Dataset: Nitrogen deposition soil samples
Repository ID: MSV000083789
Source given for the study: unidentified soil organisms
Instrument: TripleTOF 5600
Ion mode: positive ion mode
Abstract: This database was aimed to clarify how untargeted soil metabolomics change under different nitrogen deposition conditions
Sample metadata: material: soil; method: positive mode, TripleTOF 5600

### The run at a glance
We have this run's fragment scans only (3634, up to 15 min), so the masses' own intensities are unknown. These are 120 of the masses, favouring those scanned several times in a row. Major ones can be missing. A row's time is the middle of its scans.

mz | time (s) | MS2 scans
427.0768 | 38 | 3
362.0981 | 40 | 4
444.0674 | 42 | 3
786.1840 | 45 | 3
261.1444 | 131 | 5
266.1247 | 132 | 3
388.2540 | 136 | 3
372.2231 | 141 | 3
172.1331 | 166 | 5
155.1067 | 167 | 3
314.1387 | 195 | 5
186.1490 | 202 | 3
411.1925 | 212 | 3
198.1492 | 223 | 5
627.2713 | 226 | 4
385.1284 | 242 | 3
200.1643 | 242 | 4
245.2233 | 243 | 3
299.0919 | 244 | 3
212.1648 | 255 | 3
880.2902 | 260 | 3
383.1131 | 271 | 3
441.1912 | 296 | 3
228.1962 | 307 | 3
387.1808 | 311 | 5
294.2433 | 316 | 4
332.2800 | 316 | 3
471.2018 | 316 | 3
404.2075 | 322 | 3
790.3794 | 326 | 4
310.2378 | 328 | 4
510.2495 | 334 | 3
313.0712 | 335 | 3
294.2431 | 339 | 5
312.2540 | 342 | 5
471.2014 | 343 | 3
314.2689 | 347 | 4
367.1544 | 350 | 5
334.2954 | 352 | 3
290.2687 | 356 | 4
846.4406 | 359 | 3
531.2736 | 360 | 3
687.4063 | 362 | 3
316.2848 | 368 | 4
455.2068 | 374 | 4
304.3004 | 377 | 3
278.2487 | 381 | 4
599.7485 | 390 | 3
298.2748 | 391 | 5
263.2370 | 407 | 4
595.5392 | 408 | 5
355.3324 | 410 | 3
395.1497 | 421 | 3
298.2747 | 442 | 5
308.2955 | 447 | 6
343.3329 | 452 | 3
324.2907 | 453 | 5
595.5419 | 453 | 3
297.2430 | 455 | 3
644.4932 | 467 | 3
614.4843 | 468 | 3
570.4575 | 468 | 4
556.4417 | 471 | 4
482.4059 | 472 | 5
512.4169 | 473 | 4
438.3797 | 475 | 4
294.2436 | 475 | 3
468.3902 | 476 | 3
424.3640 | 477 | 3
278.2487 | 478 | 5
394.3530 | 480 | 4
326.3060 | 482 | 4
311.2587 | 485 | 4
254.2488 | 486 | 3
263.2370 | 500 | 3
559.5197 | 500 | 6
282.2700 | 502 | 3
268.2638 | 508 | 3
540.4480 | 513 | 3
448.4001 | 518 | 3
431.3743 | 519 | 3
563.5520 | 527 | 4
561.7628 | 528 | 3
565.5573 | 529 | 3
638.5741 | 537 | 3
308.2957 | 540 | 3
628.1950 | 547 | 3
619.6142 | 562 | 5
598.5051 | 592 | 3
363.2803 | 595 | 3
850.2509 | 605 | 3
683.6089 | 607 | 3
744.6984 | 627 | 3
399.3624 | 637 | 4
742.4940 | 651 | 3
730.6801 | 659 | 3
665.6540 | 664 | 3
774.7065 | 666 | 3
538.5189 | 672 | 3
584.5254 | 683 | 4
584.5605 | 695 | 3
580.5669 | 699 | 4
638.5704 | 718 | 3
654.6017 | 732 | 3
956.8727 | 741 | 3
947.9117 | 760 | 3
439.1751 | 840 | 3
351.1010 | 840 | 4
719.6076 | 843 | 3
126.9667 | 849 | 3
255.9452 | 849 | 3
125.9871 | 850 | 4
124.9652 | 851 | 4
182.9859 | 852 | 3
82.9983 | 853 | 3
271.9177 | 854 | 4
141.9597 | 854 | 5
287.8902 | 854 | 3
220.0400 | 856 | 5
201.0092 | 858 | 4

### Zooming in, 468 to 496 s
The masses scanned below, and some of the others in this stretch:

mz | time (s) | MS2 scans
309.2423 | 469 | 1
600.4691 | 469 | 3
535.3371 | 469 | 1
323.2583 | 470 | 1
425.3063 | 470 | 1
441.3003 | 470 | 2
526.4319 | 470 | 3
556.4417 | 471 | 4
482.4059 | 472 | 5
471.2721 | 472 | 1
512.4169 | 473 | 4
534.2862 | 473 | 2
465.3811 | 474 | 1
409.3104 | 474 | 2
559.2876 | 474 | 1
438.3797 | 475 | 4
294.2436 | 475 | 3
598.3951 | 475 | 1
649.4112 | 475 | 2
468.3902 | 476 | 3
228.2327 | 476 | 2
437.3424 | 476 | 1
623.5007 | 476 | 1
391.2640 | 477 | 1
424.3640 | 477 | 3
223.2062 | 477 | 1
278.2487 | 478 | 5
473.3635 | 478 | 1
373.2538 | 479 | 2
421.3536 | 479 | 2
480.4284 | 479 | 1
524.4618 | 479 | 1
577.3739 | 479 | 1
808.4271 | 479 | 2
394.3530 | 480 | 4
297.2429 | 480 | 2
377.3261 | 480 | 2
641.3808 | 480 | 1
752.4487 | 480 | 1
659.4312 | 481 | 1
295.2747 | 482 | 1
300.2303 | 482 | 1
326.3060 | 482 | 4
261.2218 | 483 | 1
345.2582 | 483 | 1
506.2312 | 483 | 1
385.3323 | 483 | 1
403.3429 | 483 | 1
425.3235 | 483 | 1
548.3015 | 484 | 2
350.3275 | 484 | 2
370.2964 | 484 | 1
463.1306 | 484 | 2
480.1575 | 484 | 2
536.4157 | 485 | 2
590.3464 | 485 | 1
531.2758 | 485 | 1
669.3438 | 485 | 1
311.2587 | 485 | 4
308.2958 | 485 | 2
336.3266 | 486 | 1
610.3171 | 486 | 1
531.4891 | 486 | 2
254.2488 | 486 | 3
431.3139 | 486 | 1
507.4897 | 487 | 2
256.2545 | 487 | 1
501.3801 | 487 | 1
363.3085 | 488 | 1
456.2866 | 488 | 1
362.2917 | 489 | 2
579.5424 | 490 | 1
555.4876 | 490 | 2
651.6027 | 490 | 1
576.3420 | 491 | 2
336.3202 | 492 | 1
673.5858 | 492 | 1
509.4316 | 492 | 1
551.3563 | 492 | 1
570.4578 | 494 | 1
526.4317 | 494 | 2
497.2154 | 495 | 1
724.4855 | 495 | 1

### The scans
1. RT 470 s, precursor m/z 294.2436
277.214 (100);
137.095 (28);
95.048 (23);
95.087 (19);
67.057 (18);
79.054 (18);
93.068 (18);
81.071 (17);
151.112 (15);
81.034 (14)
The ion is C18H32NO2+. Estimated probability 0.99.
Assigned peaks:
151.112 C10H15O+
95.087 C7H11+
95.048 C6H7O+
93.068 C7H9+
81.071 C6H9+
81.034 C5H5O+
79.054 C6H7+

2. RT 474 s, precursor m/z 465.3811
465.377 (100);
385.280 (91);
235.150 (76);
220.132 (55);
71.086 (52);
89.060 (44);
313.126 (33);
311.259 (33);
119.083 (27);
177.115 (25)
Best ion formula, uncertain: C25H53O7+. This scan alone may not settle the call.

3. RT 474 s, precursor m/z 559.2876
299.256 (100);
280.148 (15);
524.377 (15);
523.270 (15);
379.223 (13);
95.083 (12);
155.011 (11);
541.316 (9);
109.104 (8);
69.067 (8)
Neutral losses: 2 H2O to 523.270, C6H12O6 to 379.223. Ranked ion formulas (unconfirmed): C29H44NaO9+ 0.20.

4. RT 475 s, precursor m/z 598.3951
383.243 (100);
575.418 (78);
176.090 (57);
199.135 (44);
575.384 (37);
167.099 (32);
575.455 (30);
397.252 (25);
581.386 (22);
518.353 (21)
Best ion formula, uncertain: C32H56NO9+.

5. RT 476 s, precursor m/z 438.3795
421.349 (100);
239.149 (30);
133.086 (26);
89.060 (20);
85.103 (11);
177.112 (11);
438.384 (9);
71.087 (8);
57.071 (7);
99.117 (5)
Likely formula C23H48O6 ([M+NH4]+, ion C23H52NO6+). Estimated probability 0.98. Class: Organooxygen compounds.
Assigned peaks:
438.384 C23H52NO6+ (precursor)
421.349 C23H49O6+ loss of NH3
239.149 C10H23O6+
99.117 C7H15+
71.087 C5H11+
57.071 C4H9+
Structure candidates for C23H48O6 [M+NH4]+, most likely first:
2-[2-[2-[2-(2-tridecoxyethoxy)ethoxy]ethoxy]ethoxy]ethanol, CCCCCCCCCCCCCOCCOCCOCCOCCOCCO 13%
CC(C)CCCCCCCCCCOCCOCCOCCOCCOCCO 9%
CCCCCCCCCCC(C)COCCOCCOCCOCCOCCO (in silico) 3%
something else 75%

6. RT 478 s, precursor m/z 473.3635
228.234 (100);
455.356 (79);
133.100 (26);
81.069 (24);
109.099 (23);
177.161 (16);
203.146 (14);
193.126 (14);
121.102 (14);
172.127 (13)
Best ion formula, uncertain: C30H49O4+.

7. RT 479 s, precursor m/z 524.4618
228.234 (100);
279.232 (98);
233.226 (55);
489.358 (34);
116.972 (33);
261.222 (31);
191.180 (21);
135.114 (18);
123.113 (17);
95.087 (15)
By mass alone: 95.087 C7H11+.

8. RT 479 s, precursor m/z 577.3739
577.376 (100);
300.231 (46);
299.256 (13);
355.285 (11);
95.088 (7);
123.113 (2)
[M+K]+ of C28H58O9; a weak lead is Octaethylene glycol monododecyl ether, CCCCCCCCCCCCOCCOCCOCCOCCOCCOCCOCCOCCO or something close to it. Estimated probability 0.55. Class: Organooxygen compounds. Another ion of the same compound would help confirm this.
Assigned peaks:
577.376 C28H58KO9+ (precursor)
299.256 C18H35O3+

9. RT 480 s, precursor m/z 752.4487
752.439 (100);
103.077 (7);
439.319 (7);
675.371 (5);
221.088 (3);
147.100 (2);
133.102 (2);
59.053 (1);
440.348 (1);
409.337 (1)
By mass alone: 133.102 C10H13+, 103.077 C5H11O2+.

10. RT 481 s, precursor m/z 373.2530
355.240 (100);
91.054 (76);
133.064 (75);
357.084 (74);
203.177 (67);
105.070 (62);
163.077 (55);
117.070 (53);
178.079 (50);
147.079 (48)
Ranked ion formulas (unconfirmed): C19H37N2O3S+ 0.62. If right, neutral C19H36N2O3S, [M+H]+. Under C19H37N2O3S+: fragment formulas: 355.240 C19H35N2O2S+, 203.177 C10H23N2O2+, 163.077 C10H11O2+, 133.064 C9H9O+, 117.070 C9H9+, 105.070 C8H9+, 91.054 C7H7+.

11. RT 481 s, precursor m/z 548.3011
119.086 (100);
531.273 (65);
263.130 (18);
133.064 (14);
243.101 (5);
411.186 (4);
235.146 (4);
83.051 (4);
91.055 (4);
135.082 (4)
Likely formula C33H38O6 ([M+NH4]+, ion C33H42NO6+). Estimated probability 0.87.
Assigned peaks:
531.273 C33H39O6+ loss of NH3
263.130 C15H19O4+
243.101 C15H15O3+
133.064 C9H9O+
119.086 C9H11+

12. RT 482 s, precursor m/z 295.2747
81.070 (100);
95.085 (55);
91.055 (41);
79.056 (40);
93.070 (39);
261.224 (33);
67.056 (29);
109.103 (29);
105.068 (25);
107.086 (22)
The ion is C18H35N2O+. Another ion of the same compound would help confirm this. Estimated probability 0.91.
Assigned peaks:
107.086 C8H11+
95.085 C7H11+
93.070 C7H9+
91.055 C7H7+
81.070 C6H9+
79.056 C6H7+
67.056 C5H7+

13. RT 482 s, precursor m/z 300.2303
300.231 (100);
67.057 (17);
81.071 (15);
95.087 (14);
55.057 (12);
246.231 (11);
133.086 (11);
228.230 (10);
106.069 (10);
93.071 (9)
The ion is C18H31NNaO+. Another ion of the same compound would help confirm this.

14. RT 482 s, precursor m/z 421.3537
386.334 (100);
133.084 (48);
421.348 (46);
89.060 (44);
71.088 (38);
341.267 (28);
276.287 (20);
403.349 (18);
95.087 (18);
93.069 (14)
Appears at about the same time as scan 5, and the two masses fit one molecule, C23H48O6, as [M+NH4]+ there and [M+H]+ here. So this ion is probably C23H49O6+.

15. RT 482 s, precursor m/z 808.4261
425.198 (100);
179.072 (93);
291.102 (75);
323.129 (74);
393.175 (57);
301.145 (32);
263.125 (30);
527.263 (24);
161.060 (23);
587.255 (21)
Likely formula C45H58O12 ([M+NH4]+, ion C45H62NO12+). Estimated probability 0.79.
Assigned peaks:
587.255 C31H39O11+
527.263 C30H39O8+
425.198 C25H29O6+
393.175 C17H29O10+
323.129 C20H19O4+
301.145 C18H21O4+
291.102 C19H15O3+
179.072 C10H11O3+
161.060 C10H9O2+
Structure candidates for C45H58O12 [M+NH4]+, most likely first:
COc1cc(C(Oc2ccc(C=CCOC(=O)CC(C)C)cc2OC)C(COC(=O)CC(C)C)Oc2ccc(C=CCOC(=O)CC(C)C)cc2OC)ccc1O (in silico) 19%
something else 81%

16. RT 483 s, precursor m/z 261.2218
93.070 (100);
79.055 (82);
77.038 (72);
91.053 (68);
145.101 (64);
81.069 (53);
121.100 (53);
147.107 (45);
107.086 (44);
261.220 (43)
The ion is C18H29O+. Estimated probability 1.00.
Assigned peaks:
261.220 C18H29O+ (precursor)
145.101 C11H13+
121.100 C9H13+
107.086 C8H11+
93.070 C7H9+
91.053 C7H7+
81.069 C6H9+
79.055 C6H7+
77.038 C6H5+

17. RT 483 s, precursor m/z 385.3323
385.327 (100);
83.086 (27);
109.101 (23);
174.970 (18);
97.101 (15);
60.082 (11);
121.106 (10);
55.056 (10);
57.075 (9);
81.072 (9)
By mass alone: 109.101 C8H13+, 97.101 C7H13+, 83.086 C6H11+, 60.082 C3H10N+.

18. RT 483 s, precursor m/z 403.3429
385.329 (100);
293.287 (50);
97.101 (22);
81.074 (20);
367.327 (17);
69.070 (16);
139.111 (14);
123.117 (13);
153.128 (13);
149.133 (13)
Likely the lipid MG 20:0;O (C23H46O5, [M+H]+). Estimated probability 0.72.
Assigned peaks:
385.329 C23H45O4+ loss of H2O
293.287 C20H37O+
153.128 C10H17O+
149.133 C11H17+
139.111 C9H15O+
123.117 C9H15+
97.101 C7H13+
69.070 C5H9+

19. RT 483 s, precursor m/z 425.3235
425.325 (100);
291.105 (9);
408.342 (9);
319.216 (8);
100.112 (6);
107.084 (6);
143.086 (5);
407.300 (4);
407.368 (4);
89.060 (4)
Appears at about the same time as scan 18, and the two masses fit one molecule, C23H46O5, as [M+H]+ there and [M+Na]+ here. So this ion is probably C23H46NaO5+.

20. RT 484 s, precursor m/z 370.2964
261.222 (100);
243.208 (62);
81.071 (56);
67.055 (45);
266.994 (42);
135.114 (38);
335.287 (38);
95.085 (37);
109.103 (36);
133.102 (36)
The ion is C21H40NO4+.

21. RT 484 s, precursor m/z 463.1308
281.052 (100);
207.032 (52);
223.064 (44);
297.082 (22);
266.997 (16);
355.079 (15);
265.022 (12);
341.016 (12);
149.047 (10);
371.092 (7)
Likely siloxane background ion. Estimated probability 0.95.

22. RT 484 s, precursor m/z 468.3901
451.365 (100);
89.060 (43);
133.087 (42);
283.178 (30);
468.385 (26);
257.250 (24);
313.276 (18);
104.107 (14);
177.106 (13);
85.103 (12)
Likely formula C24H50O7 ([M+NH4]+, ion C24H54NO7+). Estimated probability 0.75.
Assigned peaks:
468.385 C24H54NO7+ (precursor)
451.365 C24H51O7+ loss of NH3
283.178 C12H27O7+
257.250 C16H33O2+
85.103 C6H13+
Structure candidates for C24H50O7 [M+NH4]+, most likely first:
Hexaethylene glycol monododecyl ether, CCCCCCCCCCCCOCCOCCOCCOCCOCCOCCO 38%
something else 62%

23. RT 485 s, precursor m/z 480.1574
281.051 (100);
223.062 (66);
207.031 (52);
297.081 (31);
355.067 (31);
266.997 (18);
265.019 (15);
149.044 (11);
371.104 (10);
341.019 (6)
No confident match or formula.

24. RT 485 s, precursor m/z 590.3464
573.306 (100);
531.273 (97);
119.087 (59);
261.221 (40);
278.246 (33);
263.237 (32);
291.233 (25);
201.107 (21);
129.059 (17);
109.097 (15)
Neutral losses: C3H9N to 531.273.

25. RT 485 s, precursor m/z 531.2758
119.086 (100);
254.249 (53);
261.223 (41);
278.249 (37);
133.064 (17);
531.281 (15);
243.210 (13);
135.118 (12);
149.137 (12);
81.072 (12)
Comes out with scan 11, and the two masses fit one molecule, C33H38O6, as [M+NH4]+ there and [M+H]+ here. That would make the ion C33H39O6+.
Assigned peaks:
531.281 C33H39O6+ (precursor)
261.223 C18H29O+
243.210 C18H27+
135.118 C10H15+
133.064 C9H9O+
119.086 C9H11+

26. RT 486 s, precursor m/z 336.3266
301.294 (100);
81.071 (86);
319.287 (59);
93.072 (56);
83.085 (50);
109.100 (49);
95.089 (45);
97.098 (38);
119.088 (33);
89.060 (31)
Best ion formula, uncertain: C22H42NO+.

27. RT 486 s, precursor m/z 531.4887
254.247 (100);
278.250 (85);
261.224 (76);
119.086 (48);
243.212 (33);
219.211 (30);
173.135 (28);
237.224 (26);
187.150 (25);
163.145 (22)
Ranked ion formulas (unconfirmed): C34H63N2O2+ 0.66. If right, neutral C34H62N2O2, [M+H]+. Under C34H63N2O2+: peaks explained: 278.250 C18H32NO+, 261.224 C18H29O+, 254.247 C16H32NO+, 243.212 C18H27+, 219.211 C16H27+, 187.150 C14H19+, 163.145 C7H19N2O2+, 119.086 C9H11+.

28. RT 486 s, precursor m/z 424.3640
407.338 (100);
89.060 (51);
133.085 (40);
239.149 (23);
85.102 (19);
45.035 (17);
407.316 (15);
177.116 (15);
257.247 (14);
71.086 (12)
Likely Laureth-5, CCCCCCCCCCCCOCCOCCOCCOCCOCCO or a close isomer (C22H46O6, [M+NH4]+). Estimated probability 0.77. Class: Organooxygen compounds.
Assigned peaks:
407.338 C22H47O6+ loss of NH3
239.149 C10H23O6+
85.102 C6H13+
71.086 C5H11+

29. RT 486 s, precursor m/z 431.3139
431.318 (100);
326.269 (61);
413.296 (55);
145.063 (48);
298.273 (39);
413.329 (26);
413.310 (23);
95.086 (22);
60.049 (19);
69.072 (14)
By mass alone: 95.086 C7H11+.

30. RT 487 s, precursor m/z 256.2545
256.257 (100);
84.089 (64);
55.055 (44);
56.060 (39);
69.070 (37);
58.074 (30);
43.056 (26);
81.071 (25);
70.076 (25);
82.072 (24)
Best ion formula, uncertain: C16H32NO+. The selected precursor is its M+2 isotope peak.

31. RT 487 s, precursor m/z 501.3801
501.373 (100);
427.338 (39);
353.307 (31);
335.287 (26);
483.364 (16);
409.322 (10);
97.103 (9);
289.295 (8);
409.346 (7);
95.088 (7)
By mass alone: 97.103 C7H13+.

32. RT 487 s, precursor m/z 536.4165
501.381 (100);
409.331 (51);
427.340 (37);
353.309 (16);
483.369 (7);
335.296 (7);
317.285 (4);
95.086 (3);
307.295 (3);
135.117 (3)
Likely formula C28H54O8 ([M+NH4]+, ion C28H58NO8+). Estimated probability 0.97. Class: Glycerolipids.
Assigned peaks:
501.381 C28H53O7+ loss of H2O + NH3
483.369 C28H51O6+ loss of 2 H2O + NH3
427.340 C25H47O5+
409.331 C25H45O4+
Structure candidates for C28H54O8 [M+NH4]+, most likely first:
O=C(CCCCCCCCCCCCCCCCCCCCC(=O)OCC(O)CO)OCC(O)CO (in silico) 15%
O=C(CCCCCCCCCCCCCCCCCCCCC(=O)OC(CO)CO)OC(CO)CO (in silico) 5%
CC(C)CCCCCCCCCCCCCCCC(CC(=O)OCC(O)CO)C(=O)OCC(O)CO 5%
something else 75%

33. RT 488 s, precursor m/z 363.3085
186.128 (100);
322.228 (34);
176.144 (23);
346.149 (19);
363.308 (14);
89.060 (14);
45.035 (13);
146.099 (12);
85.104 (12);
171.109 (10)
By mass alone: 89.060 C4H9O2+, 45.035 C2H5O+.

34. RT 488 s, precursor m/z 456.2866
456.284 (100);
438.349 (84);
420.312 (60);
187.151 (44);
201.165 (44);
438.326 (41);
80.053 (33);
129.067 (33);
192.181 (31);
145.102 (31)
Neutral losses: HCl to 420.312. By mass alone: 145.102 C11H13+.

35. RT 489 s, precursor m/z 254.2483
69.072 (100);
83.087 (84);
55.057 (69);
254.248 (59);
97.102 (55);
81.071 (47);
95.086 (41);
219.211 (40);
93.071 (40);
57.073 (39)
The ion is C16H32NO+. Estimated probability 1.00.
Assigned peaks:
254.248 C16H32NO+ (precursor)
219.211 C16H27+ loss of H2O + NH3
97.102 C7H13+
95.086 C7H11+
93.071 C7H9+
83.087 C6H11+
81.071 C6H9+

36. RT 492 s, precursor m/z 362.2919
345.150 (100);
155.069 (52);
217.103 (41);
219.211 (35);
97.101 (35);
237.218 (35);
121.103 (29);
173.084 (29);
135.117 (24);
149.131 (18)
By mass alone: 135.117 C10H15+, 97.101 C7H13+.

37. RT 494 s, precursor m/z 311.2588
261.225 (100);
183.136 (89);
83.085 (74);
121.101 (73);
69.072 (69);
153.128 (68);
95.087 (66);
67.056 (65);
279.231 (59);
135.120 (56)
Neutral losses: CH4O to 279.231. By mass alone: 95.087 C7H11+, 83.085 C6H11+, 67.056 C5H7+.

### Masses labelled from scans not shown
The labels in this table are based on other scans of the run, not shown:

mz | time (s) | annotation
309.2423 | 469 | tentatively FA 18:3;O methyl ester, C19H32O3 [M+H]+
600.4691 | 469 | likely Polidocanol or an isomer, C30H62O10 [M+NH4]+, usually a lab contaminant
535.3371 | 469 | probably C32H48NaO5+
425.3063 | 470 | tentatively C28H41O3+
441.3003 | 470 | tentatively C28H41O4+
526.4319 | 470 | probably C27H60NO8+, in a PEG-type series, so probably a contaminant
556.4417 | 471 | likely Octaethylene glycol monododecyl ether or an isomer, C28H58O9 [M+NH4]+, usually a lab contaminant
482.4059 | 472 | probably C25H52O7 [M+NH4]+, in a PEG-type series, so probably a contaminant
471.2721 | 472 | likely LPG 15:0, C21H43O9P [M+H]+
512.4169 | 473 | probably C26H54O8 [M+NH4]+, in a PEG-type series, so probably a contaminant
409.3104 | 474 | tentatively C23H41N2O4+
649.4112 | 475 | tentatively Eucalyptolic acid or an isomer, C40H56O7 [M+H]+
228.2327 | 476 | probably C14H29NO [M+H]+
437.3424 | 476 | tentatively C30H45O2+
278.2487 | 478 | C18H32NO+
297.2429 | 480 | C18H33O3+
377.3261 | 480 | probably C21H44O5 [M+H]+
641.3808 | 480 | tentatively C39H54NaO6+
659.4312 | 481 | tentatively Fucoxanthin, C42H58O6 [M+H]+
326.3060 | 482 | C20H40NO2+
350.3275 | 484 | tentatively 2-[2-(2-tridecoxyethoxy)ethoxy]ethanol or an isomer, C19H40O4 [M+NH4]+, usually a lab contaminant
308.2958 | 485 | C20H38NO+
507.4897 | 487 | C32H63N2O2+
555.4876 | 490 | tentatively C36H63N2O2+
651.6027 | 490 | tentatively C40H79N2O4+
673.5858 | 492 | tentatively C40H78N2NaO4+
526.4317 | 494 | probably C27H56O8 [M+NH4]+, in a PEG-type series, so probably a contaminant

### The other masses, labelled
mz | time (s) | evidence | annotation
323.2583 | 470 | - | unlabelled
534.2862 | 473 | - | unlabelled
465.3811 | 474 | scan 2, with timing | probably [M+H]+ of the molecule that gives 482.4059 (C25H52O7), in a PEG-type series, so probably a contaminant
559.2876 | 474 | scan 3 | unlabelled
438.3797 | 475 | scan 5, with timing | probably [M+NH4]+ of the molecule that gives 421.3536 (C23H48O6)
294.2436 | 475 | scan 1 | C18H32NO2+
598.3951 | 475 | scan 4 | tentatively C32H56NO9+
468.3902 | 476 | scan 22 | probably C24H50O7 [M+NH4]+, in a PEG-type series, so probably a contaminant
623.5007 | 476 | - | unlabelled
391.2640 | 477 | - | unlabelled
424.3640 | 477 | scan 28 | likely Laureth-5 or an isomer, C22H46O6 [M+NH4]+, usually a lab contaminant
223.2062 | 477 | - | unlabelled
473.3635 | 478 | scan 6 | tentatively C30H49O4+
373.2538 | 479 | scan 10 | unlabelled
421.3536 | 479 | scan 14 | probably C23H48O6 [M+H]+
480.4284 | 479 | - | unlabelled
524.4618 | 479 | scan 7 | unlabelled
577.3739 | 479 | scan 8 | tentatively Octaethylene glycol monododecyl ether or an isomer, C28H58O9 [M+K]+, usually a lab contaminant
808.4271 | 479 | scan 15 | probably C45H58O12 [M+NH4]+
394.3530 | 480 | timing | probably [M+NH4]+ of the molecule that gives 377.3261 (C21H44O5)
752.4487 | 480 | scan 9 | unlabelled
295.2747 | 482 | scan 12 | probably C18H35N2O+
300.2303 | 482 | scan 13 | probably C18H31NNaO+
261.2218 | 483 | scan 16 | C18H29O+
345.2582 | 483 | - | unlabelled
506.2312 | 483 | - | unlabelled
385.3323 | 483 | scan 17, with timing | probably [M+H-H2O]+ of the molecule that gives 403.3429 (likely MG 20:0;O)
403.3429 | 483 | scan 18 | likely MG 20:0;O, C23H46O5 [M+H]+
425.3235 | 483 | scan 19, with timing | probably [M+Na]+ of the molecule that gives 403.3429 (likely MG 20:0;O)
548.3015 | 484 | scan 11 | probably C33H38O6 [M+NH4]+
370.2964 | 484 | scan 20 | probably C21H40NO4+
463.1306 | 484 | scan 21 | probably a siloxane background ion
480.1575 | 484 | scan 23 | unlabelled
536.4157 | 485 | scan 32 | probably C28H54O8 [M+NH4]+
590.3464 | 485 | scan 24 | unlabelled
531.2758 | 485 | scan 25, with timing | probably [M+H]+ of the molecule that gives 548.3015 (C33H38O6)
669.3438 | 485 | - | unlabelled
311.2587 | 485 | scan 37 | unlabelled
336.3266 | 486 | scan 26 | tentatively C22H42NO+
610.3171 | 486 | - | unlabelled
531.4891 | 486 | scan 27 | unlabelled
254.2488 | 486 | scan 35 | C16H32NO+
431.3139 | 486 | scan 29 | unlabelled
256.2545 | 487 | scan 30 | perhaps an isotope peak of C16H32NO+
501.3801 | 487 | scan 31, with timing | probably [M+H-H2O]+ of the molecule that gives 536.4157 (C28H54O8)
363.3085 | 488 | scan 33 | unlabelled
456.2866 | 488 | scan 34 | unlabelled
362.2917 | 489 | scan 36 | unlabelled
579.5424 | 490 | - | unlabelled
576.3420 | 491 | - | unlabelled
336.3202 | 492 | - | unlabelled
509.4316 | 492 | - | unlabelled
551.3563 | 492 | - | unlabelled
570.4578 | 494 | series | likely a PEG-type polymer or detergent, one of a series 44.026 Da apart in neutral mass
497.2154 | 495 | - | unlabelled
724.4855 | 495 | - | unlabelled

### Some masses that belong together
- At 472 s, 2 masses probably come from one molecule, C25H52O7, in a PEG-type series, so probably a contaminant: 482.4059 [M+NH4]+ and 465.3811 [M+H]+.
- At 479 s, 2 masses probably come from one molecule, C23H48O6: 421.3536 [M+H]+ and 438.3797 [M+NH4]+.
- At 480 s, 2 masses probably come from one molecule, C21H44O5: 377.3261 [M+H]+ and 394.3530 [M+NH4]+.
- At 483 s, 3 masses probably come from one molecule, likely MG 20:0;O (C23H46O5): 403.3429 [M+H]+, 425.3235 [M+Na]+ and 385.3323 [M+H-H2O]+.
- At 484 s, 2 masses probably come from one molecule, C33H38O6: 548.3015 [M+NH4]+ and 531.2758 [M+H]+.
- At 485 s, 2 masses probably come from one molecule, C28H54O8: 536.4157 [M+NH4]+ and 501.3801 [M+H-H2O]+.